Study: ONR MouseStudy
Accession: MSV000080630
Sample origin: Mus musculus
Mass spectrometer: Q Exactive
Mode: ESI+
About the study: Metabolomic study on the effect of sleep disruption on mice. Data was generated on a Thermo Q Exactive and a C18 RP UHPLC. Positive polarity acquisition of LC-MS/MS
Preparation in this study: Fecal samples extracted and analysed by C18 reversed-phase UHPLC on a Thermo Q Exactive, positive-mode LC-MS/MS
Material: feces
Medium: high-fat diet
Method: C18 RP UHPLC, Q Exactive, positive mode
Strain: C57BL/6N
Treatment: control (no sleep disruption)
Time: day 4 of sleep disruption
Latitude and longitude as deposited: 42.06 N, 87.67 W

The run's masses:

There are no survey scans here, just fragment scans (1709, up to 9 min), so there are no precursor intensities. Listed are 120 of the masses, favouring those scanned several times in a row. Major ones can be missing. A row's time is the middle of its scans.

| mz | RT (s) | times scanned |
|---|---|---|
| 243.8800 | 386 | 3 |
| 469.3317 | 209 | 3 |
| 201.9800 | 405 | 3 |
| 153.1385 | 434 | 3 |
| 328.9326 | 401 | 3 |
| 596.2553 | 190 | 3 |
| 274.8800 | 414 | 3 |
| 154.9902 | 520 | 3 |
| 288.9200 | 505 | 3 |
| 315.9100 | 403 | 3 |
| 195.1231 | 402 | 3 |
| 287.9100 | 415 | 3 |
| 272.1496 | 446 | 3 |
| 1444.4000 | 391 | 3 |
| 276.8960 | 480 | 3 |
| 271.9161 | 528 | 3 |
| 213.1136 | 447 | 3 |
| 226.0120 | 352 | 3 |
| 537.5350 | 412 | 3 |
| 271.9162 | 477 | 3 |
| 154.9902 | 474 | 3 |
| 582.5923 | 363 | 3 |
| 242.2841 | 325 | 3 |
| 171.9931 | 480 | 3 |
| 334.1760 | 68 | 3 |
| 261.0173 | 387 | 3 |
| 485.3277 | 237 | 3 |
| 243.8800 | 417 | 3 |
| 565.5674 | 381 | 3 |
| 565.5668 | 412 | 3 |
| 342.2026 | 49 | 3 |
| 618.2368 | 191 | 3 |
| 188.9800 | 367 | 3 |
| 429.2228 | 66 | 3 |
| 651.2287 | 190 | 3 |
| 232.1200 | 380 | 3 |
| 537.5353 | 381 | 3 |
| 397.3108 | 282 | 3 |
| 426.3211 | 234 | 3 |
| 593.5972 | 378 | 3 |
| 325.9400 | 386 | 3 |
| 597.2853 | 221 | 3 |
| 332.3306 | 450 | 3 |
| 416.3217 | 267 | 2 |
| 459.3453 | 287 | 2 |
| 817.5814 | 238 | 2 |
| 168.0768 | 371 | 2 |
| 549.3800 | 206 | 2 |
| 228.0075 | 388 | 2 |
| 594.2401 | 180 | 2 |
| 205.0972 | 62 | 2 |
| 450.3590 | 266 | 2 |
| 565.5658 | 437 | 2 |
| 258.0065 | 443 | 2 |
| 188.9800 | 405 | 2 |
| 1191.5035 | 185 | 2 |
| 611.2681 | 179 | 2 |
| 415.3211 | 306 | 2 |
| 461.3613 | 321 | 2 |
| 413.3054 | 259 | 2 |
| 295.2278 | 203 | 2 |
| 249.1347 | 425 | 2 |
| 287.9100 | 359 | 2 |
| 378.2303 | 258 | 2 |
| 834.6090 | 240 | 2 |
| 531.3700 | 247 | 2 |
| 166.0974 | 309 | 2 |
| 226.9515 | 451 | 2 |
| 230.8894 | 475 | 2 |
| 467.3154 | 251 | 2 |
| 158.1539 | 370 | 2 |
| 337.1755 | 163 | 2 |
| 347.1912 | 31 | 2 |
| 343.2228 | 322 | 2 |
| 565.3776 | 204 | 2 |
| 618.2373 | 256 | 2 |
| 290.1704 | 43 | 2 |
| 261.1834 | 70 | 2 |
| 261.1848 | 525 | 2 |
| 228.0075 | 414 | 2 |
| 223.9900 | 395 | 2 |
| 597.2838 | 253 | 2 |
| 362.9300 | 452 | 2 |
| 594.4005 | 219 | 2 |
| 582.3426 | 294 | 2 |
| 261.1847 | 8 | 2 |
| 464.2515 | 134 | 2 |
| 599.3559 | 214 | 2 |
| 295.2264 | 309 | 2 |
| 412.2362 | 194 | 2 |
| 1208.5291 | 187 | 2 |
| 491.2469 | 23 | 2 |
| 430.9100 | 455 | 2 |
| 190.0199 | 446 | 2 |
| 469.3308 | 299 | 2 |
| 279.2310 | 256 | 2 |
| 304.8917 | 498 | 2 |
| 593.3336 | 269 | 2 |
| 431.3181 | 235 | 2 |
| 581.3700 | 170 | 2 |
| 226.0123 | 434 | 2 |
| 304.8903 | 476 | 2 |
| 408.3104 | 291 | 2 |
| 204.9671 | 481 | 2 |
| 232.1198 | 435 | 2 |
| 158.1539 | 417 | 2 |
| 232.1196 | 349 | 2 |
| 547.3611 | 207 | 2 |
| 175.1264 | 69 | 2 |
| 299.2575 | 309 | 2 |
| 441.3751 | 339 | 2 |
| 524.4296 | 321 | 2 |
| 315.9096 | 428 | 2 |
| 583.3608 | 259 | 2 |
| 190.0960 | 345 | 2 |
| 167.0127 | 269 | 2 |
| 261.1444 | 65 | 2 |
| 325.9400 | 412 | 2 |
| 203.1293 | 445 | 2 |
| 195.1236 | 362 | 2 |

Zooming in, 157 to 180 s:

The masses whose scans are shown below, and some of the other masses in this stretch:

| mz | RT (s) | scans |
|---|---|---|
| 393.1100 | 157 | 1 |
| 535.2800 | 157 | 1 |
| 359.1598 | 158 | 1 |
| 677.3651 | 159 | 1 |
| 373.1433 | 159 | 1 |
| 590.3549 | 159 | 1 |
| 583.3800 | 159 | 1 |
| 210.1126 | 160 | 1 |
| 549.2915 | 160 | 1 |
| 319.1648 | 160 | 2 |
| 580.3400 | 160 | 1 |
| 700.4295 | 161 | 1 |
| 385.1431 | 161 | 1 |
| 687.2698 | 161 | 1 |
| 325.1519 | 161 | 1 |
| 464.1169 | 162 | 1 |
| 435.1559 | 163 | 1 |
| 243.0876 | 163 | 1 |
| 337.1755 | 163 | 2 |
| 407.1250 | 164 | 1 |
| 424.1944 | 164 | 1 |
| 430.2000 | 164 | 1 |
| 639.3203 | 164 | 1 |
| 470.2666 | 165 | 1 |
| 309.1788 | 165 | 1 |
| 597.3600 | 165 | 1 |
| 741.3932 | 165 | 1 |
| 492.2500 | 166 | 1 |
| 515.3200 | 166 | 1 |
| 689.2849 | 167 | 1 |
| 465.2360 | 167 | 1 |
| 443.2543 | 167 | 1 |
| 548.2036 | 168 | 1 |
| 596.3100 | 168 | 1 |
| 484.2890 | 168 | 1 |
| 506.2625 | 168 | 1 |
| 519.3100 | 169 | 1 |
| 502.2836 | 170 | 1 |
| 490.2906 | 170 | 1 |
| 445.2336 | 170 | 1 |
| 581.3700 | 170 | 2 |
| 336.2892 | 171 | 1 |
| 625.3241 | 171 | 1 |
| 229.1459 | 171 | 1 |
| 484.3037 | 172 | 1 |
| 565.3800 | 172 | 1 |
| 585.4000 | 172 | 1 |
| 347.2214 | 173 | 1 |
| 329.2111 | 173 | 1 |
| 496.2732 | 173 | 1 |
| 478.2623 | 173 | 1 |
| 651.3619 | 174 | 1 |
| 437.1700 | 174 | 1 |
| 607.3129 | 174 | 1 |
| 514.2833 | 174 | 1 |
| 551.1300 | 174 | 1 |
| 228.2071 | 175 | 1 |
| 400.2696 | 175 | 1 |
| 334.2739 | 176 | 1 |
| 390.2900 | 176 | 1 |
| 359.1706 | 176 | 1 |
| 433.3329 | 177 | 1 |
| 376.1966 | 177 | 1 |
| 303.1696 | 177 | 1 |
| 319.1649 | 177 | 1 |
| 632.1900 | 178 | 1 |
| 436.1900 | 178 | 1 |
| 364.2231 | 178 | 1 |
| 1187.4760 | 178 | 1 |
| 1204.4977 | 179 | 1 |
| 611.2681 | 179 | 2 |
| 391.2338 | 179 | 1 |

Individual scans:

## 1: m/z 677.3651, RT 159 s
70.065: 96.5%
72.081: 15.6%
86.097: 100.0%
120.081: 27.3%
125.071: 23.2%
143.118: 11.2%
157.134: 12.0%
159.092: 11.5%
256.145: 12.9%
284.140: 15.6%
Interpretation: By mass alone: 143.118 C7H15N2O+, 120.081 C8H10N+, 86.097 C5H12N+, 72.081 C4H10N+, 70.065 C4H8N+. Commonly read as 120.081 (phenylalanine immonium), 86.097 (leucine or isoleucine immonium), 70.065 (proline immonium), though other structures fit. No formula scored well. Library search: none.

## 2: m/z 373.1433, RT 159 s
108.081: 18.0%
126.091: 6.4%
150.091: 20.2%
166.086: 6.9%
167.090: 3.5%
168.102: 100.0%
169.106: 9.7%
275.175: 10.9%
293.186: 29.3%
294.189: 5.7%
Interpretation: Neutral losses: SO3 to 293.186. By mass alone: 108.081 C7H10N+. Ranked ion formulas (unconfirmed): C16H25N2O6S+ 0.10. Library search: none.

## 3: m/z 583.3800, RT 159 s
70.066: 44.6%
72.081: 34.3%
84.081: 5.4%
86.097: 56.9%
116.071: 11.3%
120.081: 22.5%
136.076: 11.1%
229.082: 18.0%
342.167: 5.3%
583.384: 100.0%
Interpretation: Ion formula probably C28H51N6O7+. This spectrum alone may not be enough to confirm it. Estimated probability 0.56.
Assigned peaks:
- 70.066 = C4H8N+
- 72.081 = C4H10N+
- 84.081 = C5H10N+
- 86.097 = C5H12N+
- 116.071 = C5H10NO2+
- 120.081 = C8H10N+
- 136.076 = C8H10NO+
- 342.167 = C15H24N3O6+
- 583.384 = precursor

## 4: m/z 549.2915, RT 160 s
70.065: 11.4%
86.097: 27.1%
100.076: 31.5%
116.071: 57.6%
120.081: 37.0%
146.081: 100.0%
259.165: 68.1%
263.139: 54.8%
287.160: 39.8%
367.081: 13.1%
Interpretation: Ion C27H41N4O8+, likely [M+H]+ of C27H40N4O8; structure open. Estimated probability 0.72.
Assigned peaks:
- 70.065 = C4H8N+
- 86.097 = C5H12N+
- 100.076 = C5H10NO+
- 116.071 = C5H10NO2+
- 120.081 = C8H10N+
- 146.081 = C6H12NO3+
- 259.165 = C12H23N2O4+
- 263.139 = C14H19N2O3+
- 287.160 = C13H23N2O5+

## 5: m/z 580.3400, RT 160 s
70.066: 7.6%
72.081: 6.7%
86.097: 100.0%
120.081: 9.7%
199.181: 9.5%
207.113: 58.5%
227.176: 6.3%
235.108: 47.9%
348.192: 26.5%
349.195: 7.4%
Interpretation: By mass alone: 120.081 C8H10N+, 86.097 C5H12N+, 72.081 C4H10N+, 70.066 C4H8N+. Commonly read as 86.097 (leucine or isoleucine immonium), though other structures fit. No formula scored well. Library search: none.

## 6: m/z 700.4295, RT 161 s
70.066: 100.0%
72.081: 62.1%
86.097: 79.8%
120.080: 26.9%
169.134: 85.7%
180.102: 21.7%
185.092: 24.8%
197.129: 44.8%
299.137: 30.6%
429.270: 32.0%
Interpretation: Ion formula probably C32H58N7O10+. A better scan would help confirm this. Estimated probability 0.73.
Assigned peaks:
- 70.066 = C4H8N+
- 72.081 = C4H10N+
- 86.097 = C5H12N+
- 120.080 = C8H10N+
- 169.134 = C9H17N2O+
- 180.102 = C10H14NO2+
- 185.092 = C8H13N2O3+
- 197.129 = C10H17N2O2+

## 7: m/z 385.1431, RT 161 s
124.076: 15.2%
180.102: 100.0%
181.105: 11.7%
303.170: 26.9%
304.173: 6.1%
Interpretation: Ranked ion formulas (unconfirmed): C17H25N2O6S+ 0.24. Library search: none.

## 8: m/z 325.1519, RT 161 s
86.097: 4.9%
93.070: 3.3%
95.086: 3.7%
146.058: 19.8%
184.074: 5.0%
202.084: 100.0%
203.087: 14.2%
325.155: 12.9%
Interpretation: Ion formula probably C17H22N2NaO3+. A better scan would help confirm this. Estimated probability 0.73.
Assigned peaks:
- 86.097 = C5H12N+
- 146.058 = C7H9NNaO+
- 202.084 = C10H13NNaO2+
- 325.155 = precursor

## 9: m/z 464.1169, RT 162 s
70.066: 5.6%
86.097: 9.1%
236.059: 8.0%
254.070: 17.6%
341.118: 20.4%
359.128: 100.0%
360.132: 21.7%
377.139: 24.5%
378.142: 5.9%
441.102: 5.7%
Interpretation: By mass alone: 86.097 C5H12N+, 70.066 C4H8N+. No formula scored well. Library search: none.

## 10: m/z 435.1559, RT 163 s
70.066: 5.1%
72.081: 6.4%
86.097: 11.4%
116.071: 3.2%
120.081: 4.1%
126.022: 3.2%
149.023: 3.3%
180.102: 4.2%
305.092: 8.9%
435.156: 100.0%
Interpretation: Ion C19H28N2NaO6S+, likely [M+Na]+ of C19H28N2O6S; structure open. A better scan would help confirm this. Estimated probability 0.83.
Assigned peaks:
- 70.066 = C4H8N+
- 72.081 = C4H10N+
- 86.097 = C5H12N+
- 116.071 = C5H10NO2+
- 120.081 = C8H10N+
- 126.022 = C2H8NO3S+
- 149.023 = C8H5O3+
- 180.102 = C10H14NO2+
- 305.092 = C13H18N2NaO3S+
- 435.156 = precursor
Chance of each structure for C19H28N2O6S [M+Na]+:
- CC(C)(CO)C(O)C(=O)NCCC(=O)NCCSC(=O)C(O)c1ccccc1 (in silico) (13%)
- CC(C)(CO)C(O)C(=O)NCCC(=O)NCCSC(=O)Cc1ccc(O)cc1 (in silico) (4%)
- something else (83%)

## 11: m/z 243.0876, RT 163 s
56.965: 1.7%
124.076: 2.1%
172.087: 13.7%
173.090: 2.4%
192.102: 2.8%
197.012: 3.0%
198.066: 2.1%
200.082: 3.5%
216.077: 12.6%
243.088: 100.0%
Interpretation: Likely lumichrome, Cc1cc2nc3[nH]c(=O)[nH]c(=O)c3nc2cc1C (C12H10N4O2, [M+H]+). Estimated probability 0.87. Class: Pteridines and derivatives.
Assigned peaks:
- 172.087 = C10H10N3+ (loss of C2HNO2)
- 198.066 = C11H8N3O+ (loss of CH3NO)
- 200.082 = C11H10N3O+ (loss of HNCO)
- 216.077 = C11H10N3O2+ (loss of HCN)
- 243.088 = precursor
Chance of each structure for C12H10N4O2 [M+H]+:
- lumichrome, Cc1cc2nc3[nH]c(=O)[nH]c(=O)c3nc2cc1C (87%)
- something else (13%)

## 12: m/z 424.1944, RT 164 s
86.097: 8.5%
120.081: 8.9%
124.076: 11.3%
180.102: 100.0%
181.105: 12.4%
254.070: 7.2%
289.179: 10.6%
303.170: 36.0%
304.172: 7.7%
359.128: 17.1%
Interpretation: By mass alone: 120.081 C8H10N+, 86.097 C5H12N+. No formula scored well. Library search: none.

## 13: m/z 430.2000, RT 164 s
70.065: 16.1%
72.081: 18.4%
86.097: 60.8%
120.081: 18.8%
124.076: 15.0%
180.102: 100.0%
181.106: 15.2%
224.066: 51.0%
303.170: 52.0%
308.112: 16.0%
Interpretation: Comes out with scan 10, and the two masses fit one molecule, C19H28N2O6S, as [M+Na]+ there and [M+NH4]+ here. From this scan alone: By mass alone: 124.076 C7H10NO+, 120.081 C8H10N+, 86.097 C5H12N+, 72.081 C4H10N+, 70.065 C4H8N+. Commonly read as 120.081 (phenylalanine immonium), 86.097 (leucine or isoleucine immonium), 70.065 (proline immonium), though other structures fit. Ranked ion formulas (unconfirmed): C19H32N3O6S+ 0.12. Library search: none.

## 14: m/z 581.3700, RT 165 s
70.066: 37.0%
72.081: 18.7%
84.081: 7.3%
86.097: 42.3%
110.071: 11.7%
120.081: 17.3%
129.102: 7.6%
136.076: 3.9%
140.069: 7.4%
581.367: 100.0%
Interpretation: Ion formula probably C28H49N6O7+. Another ion of the same compound would help confirm this. Estimated probability 0.65.
Assigned peaks:
- 70.066 = C4H8N+
- 72.081 = C4H10N+
- 84.081 = C5H10N+
- 86.097 = C5H12N+
- 110.071 = C5H8N3+
- 120.081 = C8H10N+
- 129.102 = C6H13N2O+
- 136.076 = C8H10NO+
- 140.069 = C5H8N4O+•
- 581.367 = precursor

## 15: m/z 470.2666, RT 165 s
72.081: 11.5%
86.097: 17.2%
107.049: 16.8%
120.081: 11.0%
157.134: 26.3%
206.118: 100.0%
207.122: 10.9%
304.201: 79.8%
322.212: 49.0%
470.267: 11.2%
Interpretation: Ion formula probably C26H36N3O5+. Estimated probability 0.57.
Assigned peaks:
- 72.081 = C4H10N+
- 86.097 = C5H12N+
- 107.049 = C7H7O+
- 120.081 = C8H10N+
- 157.134 = C8H17N2O+
- 206.118 = C12H16NO2+
- 304.201 = C17H26N3O2+
- 322.212 = C17H28N3O3+
- 470.267 = precursor
Chance of each structure for C26H35N3O5 [M+H]+:
- O=CNCCCCN(CCCNC(=O)CCc1ccc(O)cc1)C(=O)CCc1ccc(O)cc1 (in silico) (13%)
- something else (87%)

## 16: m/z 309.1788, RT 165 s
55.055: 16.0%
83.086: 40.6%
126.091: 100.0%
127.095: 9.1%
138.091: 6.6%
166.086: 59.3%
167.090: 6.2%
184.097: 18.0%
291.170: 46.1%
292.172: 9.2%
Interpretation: Ion formula probably C16H25N2O4+. This spectrum alone may not be enough to confirm it. Estimated probability 0.67.
Assigned peaks:
- 55.055 = C4H7+
- 83.086 = C6H11+
- 126.091 = C7H12NO+
- 138.091 = C8H12NO+
- 166.086 = C9H12NO2+
- 184.097 = C9H14NO3+
- 291.170 = C16H23N2O3+ (loss of H2O)

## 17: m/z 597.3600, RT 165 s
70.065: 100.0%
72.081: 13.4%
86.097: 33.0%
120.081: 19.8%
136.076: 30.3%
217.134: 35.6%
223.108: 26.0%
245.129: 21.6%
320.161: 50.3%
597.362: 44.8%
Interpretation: By mass alone: 120.081 C8H10N+, 86.097 C5H12N+, 72.081 C4H10N+, 70.065 C4H8N+. Commonly read as 120.081 (phenylalanine immonium), 86.097 (leucine or isoleucine immonium), 70.065 (proline immonium), though other structures fit. No formula scored well. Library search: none.

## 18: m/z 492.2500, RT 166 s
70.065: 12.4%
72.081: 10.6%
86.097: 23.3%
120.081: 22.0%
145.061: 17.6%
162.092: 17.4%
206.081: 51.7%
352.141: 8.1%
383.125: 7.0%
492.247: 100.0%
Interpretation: By mass alone: 120.081 C8H10N+, 86.097 C5H12N+, 72.081 C4H10N+, 70.065 C4H8N+. Commonly read as 120.081 (phenylalanine immonium), 86.097 (leucine or isoleucine immonium), 70.065 (proline immonium), though other structures fit. No formula scored well. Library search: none.

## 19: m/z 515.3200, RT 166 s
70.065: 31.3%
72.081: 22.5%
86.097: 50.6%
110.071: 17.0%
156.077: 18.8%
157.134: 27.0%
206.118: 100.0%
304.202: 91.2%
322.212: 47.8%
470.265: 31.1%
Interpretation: Ion formula probably C23H43N6O7+. This spectrum alone may not be enough to confirm it. Estimated probability 0.53.
Assigned peaks:
- 70.065 = C4H8N+
- 72.081 = C4H10N+
- 86.097 = C5H12N+
- 110.071 = C5H8N3+
- 156.077 = C6H10N3O2+
- 157.134 = C8H17N2O+
- 206.118 = C12H16NO2+
- 304.202 = C17H26N3O2+
- 322.212 = C17H28N3O3+

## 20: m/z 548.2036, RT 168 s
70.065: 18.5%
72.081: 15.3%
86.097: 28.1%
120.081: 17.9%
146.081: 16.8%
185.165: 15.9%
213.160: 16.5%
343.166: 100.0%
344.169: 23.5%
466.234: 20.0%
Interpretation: Ion C29H30N3O8+, likely [M+H]+ of C29H29N3O8; structure open. Estimated probability 0.84. Class: Carboxylic acids and derivatives. A better scan would help confirm this.
Assigned peaks:
- 70.065 = C4H8N+
- 72.081 = C4H10N+
- 86.097 = C5H12N+
- 120.081 = C8H10N+
- 146.081 = C6H12NO3+
- 213.160 = C11H21N2O2+
- 343.166 = C19H23N2O4+
Chance of each structure for C29H29N3O8 [M+H]+:
- CC(=O)NC1Cc2cccc(c2)Oc2cc(ccc2O)CC(C(=O)O)NC(=O)C(Cc2ccc(O)cc2)NC1=O (30%)
- CC(=O)NC1Cc2ccc(cc2)Oc2cc(ccc2O)CC(C(=O)O)N=C(O)C(Cc2ccc(O)cc2)N=C1O (16%)
- something else (54%)

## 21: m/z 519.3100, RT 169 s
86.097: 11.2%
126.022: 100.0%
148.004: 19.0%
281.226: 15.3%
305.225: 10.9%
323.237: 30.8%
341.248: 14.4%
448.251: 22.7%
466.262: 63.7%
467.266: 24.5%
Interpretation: Ion C25H47N2O7S+, likely [M+NH4]+ of C25H43NO7S; structure open. Estimated probability 0.74. Class: Steroids and steroid derivatives.
Assigned peaks:
- 86.097 = C5H12N+
- 126.022 = C2H8NO3S+
- 281.226 = C21H29+
- 341.248 = C23H33O2+
- 448.251 = C25H38NO4S+
- 466.262 = C25H40NO5S+ (loss of 2 H2O + NH3)
Chance of each structure for C25H43NO7S [M+NH4]+:
- CC(CC(=O)NCCS(=O)(=O)O)C1CCC2C3C(O)C(O)C4CC(O)CCC4(C)C3CCC12C (in silico) (10%)
- CC(CC(=O)NCCS(=O)(=O)O)C1CCC2C3C(O)CC4CC(O)CCC4(C)C3CC(O)C12C (8%)
- something else (82%)

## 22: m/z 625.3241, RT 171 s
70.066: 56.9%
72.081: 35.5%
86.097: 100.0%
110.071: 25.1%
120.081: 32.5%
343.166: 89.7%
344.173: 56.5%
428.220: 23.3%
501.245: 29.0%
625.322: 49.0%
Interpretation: Ion formula probably C33H45N4O8+. Another ion of the same compound would help confirm this. Estimated probability 0.82.
Assigned peaks:
- 70.066 = C4H8N+
- 72.081 = C4H10N+
- 86.097 = C5H12N+
- 110.071 = C5H8N3+
- 120.081 = C8H10N+
- 343.166 = C19H23N2O4+
- 501.245 = C28H37O8+
- 625.322 = precursor

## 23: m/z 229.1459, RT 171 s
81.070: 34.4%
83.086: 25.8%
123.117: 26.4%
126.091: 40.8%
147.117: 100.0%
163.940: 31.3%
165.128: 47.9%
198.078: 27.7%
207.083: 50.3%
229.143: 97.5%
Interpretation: By mass alone: 123.117 C9H15+, 83.086 C6H11+, 81.070 C6H9+. No formula scored well. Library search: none.

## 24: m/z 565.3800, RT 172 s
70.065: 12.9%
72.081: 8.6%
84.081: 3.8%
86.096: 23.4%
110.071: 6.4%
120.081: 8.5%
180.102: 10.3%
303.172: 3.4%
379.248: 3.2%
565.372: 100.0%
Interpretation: By mass alone: 120.081 C8H10N+, 86.096 C5H12N+, 84.081 C5H10N+, 72.081 C4H10N+, 70.065 C4H8N+. Commonly read as 120.081 (phenylalanine immonium), 86.096 (leucine or isoleucine immonium), 84.081 (lysine or pipecolate immonium), though other structures fit. No formula scored well. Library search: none.

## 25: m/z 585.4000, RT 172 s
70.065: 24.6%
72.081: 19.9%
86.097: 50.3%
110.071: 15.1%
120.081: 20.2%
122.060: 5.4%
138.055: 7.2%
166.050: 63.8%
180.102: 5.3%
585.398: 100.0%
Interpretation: By mass alone: 120.081 C8H10N+, 86.097 C5H12N+, 72.081 C4H10N+, 70.065 C4H8N+. Commonly read as 120.081 (phenylalanine immonium), 86.097 (leucine or isoleucine immonium), 70.065 (proline immonium), though other structures fit. No formula scored well. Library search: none.

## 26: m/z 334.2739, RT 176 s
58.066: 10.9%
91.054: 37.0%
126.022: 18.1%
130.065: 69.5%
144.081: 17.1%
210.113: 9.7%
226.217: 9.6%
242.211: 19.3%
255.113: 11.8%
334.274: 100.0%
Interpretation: Ion C21H36NO2+, likely [M]+ of C21H36NO2; structure open. Estimated probability 0.85.
Assigned peaks:
- 58.066 = C3H8N+
- 91.054 = C7H7+
- 130.065 = C9H8N+
- 144.081 = C10H10N+
- 226.217 = C14H28NO+
- 242.211 = C14H28NO2+ (loss of C7H8)
- 334.274 = precursor
Chance of each structure for C21H36NO2 [M]+:
- C[N+](C)(CCCCCCCCCCCC(=O)O)Cc1ccccc1 (in silico) (20%)
- something else (80%)

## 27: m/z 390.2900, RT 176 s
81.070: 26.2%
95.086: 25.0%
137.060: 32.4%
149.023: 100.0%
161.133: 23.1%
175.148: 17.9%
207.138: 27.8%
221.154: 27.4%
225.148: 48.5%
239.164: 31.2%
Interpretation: By mass alone: 161.133 C12H17+, 95.086 C7H11+, 81.070 C6H9+. No formula scored well. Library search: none.

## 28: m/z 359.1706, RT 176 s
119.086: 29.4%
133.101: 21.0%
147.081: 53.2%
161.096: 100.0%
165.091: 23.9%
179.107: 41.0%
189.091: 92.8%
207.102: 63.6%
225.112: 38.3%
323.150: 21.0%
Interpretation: Ion C17H27O8+, likely [M+H]+ of C17H26O8; structure open. Estimated probability 0.77.
Assigned peaks:
- 119.086 = C9H11+
- 133.101 = C10H13+
- 147.081 = C10H11O+
- 161.096 = C11H13O+
- 165.091 = C10H13O2+
- 179.107 = C11H15O2+
- 189.091 = C12H13O2+
- 207.102 = C12H15O3+
- 225.112 = C12H17O4+
- 323.150 = C17H23O6+ (loss of 2 H2O)

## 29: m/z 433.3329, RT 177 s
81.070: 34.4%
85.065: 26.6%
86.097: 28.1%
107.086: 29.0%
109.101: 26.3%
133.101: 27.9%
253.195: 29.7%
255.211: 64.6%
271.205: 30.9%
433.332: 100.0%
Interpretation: By mass alone: 133.101 C10H13+, 109.101 C8H13+, 107.086 C8H11+, 86.097 C5H12N+, 81.070 C6H9+. Commonly read as 86.097 (leucine or isoleucine immonium), though other structures fit. No formula scored well. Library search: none.

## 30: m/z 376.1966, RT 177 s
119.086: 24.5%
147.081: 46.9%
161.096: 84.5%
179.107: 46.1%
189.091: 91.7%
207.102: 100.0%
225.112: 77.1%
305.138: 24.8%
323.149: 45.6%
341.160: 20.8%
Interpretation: Comes out with scan 28, and the two masses fit one molecule, C17H26O8, as [M+H]+ there and [M+NH4]+ here. That would make the ion C17H30NO8+.
Assigned peaks:
- 119.086 = C9H11+
- 147.081 = C10H11O+
- 161.096 = C11H13O+
- 179.107 = C11H15O2+
- 189.091 = C12H13O2+
- 225.112 = C12H17O4+
- 305.138 = C17H21O5+
- 323.149 = C17H23O6+ (loss of 2 H2O + NH3)
- 341.160 = C17H25O7+ (loss of H2O + NH3)

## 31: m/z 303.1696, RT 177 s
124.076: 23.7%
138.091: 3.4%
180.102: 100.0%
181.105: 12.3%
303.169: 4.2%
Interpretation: Ion formula probably C17H23N2O3+. Estimated probability 0.53.
Assigned peaks:
- 124.076 = C7H10NO+
- 180.102 = C10H14NO2+
- 303.169 = precursor

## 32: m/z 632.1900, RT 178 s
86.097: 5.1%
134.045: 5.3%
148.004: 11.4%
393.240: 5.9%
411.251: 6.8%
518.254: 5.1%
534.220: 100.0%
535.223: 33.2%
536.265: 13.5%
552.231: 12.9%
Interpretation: Neutral losses: SO3 to 552.231. By mass alone: 86.097 C5H12N+. No formula scored well. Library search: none.

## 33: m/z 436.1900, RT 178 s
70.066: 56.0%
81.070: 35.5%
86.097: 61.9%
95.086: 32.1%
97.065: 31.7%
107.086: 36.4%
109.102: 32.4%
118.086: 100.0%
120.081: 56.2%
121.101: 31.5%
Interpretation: By mass alone: 121.101 C9H13+, 120.081 C8H10N+, 118.086 C5H12NO2+, 109.102 C8H13+, 107.086 C8H11+, 95.086 C7H11+, 86.097 C5H12N+, 81.070 C6H9+, 70.066 C4H8N+. Commonly read as 120.081 (phenylalanine immonium), 86.097 (leucine or isoleucine immonium), 70.066 (proline immonium), though other structures fit. Ranked ion formulas (unconfirmed): C21H30N3O5S+ 0.14. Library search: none.

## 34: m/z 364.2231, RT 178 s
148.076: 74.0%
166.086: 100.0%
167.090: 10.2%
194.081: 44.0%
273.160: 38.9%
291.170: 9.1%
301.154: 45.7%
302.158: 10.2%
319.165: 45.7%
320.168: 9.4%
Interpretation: Neutral losses: C2H7N to 319.165, C3H9NO2 to 273.160. Ranked ion formulas (unconfirmed): C19H30N3O4+ 0.33. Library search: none.

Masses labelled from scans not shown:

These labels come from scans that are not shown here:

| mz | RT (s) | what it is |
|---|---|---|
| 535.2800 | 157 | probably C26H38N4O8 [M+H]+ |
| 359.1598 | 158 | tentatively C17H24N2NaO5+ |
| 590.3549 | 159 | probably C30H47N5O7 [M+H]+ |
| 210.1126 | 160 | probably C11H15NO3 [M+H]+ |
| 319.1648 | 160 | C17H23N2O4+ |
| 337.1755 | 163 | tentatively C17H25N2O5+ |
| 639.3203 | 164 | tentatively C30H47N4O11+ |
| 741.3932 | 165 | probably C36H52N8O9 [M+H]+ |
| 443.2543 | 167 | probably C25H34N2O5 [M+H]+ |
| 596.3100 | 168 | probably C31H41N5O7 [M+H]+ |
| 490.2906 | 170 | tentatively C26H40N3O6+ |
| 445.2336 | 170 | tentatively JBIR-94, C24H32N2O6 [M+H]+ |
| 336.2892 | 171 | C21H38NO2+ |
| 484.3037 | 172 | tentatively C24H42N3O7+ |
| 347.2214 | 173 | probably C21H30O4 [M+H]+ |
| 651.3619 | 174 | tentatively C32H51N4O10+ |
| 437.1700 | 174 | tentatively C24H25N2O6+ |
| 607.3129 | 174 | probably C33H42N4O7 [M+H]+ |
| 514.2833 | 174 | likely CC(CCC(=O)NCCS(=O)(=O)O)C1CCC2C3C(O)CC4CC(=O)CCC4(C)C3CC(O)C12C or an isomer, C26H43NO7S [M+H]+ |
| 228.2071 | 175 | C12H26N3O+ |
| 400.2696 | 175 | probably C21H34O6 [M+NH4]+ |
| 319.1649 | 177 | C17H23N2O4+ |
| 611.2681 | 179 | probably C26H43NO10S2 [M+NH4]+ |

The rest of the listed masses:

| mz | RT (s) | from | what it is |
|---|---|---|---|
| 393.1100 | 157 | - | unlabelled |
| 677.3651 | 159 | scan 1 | unlabelled |
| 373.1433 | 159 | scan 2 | unlabelled |
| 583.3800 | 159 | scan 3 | tentatively C28H51N6O7+ |
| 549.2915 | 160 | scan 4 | probably C27H40N4O8 [M+H]+ |
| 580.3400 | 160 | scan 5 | unlabelled |
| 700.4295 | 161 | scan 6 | tentatively C32H58N7O10+ |
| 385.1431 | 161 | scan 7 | unlabelled |
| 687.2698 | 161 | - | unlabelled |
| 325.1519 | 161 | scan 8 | tentatively C17H22N2NaO3+ |
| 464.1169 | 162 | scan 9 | unlabelled |
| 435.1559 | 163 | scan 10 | probably C19H28N2O6S [M+Na]+ |
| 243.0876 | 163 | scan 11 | likely lumichrome, C12H10N4O2 [M+H]+ |
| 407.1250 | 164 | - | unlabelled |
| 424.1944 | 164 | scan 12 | unlabelled |
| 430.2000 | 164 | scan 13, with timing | probably [M+NH4]+ of the molecule that gives 435.1559 (C19H28N2O6S) |
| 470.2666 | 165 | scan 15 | tentatively C26H36N3O5+ |
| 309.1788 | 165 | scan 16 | tentatively C16H25N2O4+ |
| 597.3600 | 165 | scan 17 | unlabelled |
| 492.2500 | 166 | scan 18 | unlabelled |
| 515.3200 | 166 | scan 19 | tentatively C23H43N6O7+ |
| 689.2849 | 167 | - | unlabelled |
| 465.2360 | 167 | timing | probably [M+Na]+ of the molecule that gives 443.2543 (C25H34N2O5) |
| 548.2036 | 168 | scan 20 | probably C29H29N3O8 [M+H]+ |
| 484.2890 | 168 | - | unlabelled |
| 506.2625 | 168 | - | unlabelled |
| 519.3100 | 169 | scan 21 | probably C25H43NO7S [M+NH4]+ |
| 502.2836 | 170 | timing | probably [M+H]+ of the molecule that gives 519.3100 (C25H43NO7S) |
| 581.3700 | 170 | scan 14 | tentatively C28H49N6O7+ |
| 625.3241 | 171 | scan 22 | tentatively C33H45N4O8+ |
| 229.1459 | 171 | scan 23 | unlabelled |
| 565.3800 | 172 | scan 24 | unlabelled |
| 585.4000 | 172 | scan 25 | unlabelled |
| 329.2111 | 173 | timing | probably [M+H-H2O]+ of the molecule that gives 347.2214 (C21H30O4) |
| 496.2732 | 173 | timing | probably [M+H-H2O]+ of the molecule that gives 514.2833 (C26H43NO7S) |
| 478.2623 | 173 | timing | probably [M+H-2H2O]+ of the molecule that gives 514.2833 (C26H43NO7S) |
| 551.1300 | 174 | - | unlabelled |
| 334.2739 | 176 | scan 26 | probably C21H36NO2 [M]+ |
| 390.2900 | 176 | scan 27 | unlabelled |
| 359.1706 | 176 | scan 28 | probably C17H26O8 [M+H]+ |
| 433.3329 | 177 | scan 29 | unlabelled |
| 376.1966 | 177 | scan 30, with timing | probably [M+NH4]+ of the molecule that gives 359.1706 (C17H26O8) |
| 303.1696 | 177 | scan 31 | tentatively C17H23N2O3+ |
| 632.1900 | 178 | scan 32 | unlabelled |
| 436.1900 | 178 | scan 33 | unlabelled |
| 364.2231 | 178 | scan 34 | unlabelled |
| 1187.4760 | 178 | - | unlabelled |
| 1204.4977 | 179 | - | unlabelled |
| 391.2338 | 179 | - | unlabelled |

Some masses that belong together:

- At 163 s, 2 masses probably come from one molecule, C19H28N2O6S: 435.1559 [M+Na]+ and 430.2000 [M+NH4]+.
- At 167 s, 2 masses probably come from one molecule, C25H34N2O5: 443.2543 [M+H]+ and 465.2360 [M+Na]+.
- At 169 s, 2 masses probably come from one molecule, C25H43NO7S: 519.3100 [M+NH4]+ and 502.2836 [M+H]+.
- At 173 s, 2 masses probably come from one molecule, C21H30O4: 347.2214 [M+H]+ and 329.2111 [M+H-H2O]+.
- At 174 s, 3 masses probably come from one molecule, likely CC(CCC(=O)NCCS(=O)(=O)O)C1CCC2C3C(O)CC4CC(=O)CCC4(C)C3CC(O)C12C or an isomer (C26H43NO7S): 514.2833 [M+H]+, 496.2732 [M+H-H2O]+ and 478.2623 [M+H-2H2O]+.
- At 176 s, 2 masses probably come from one molecule, C17H26O8: 359.1706 [M+H]+ and 376.1966 [M+NH4]+.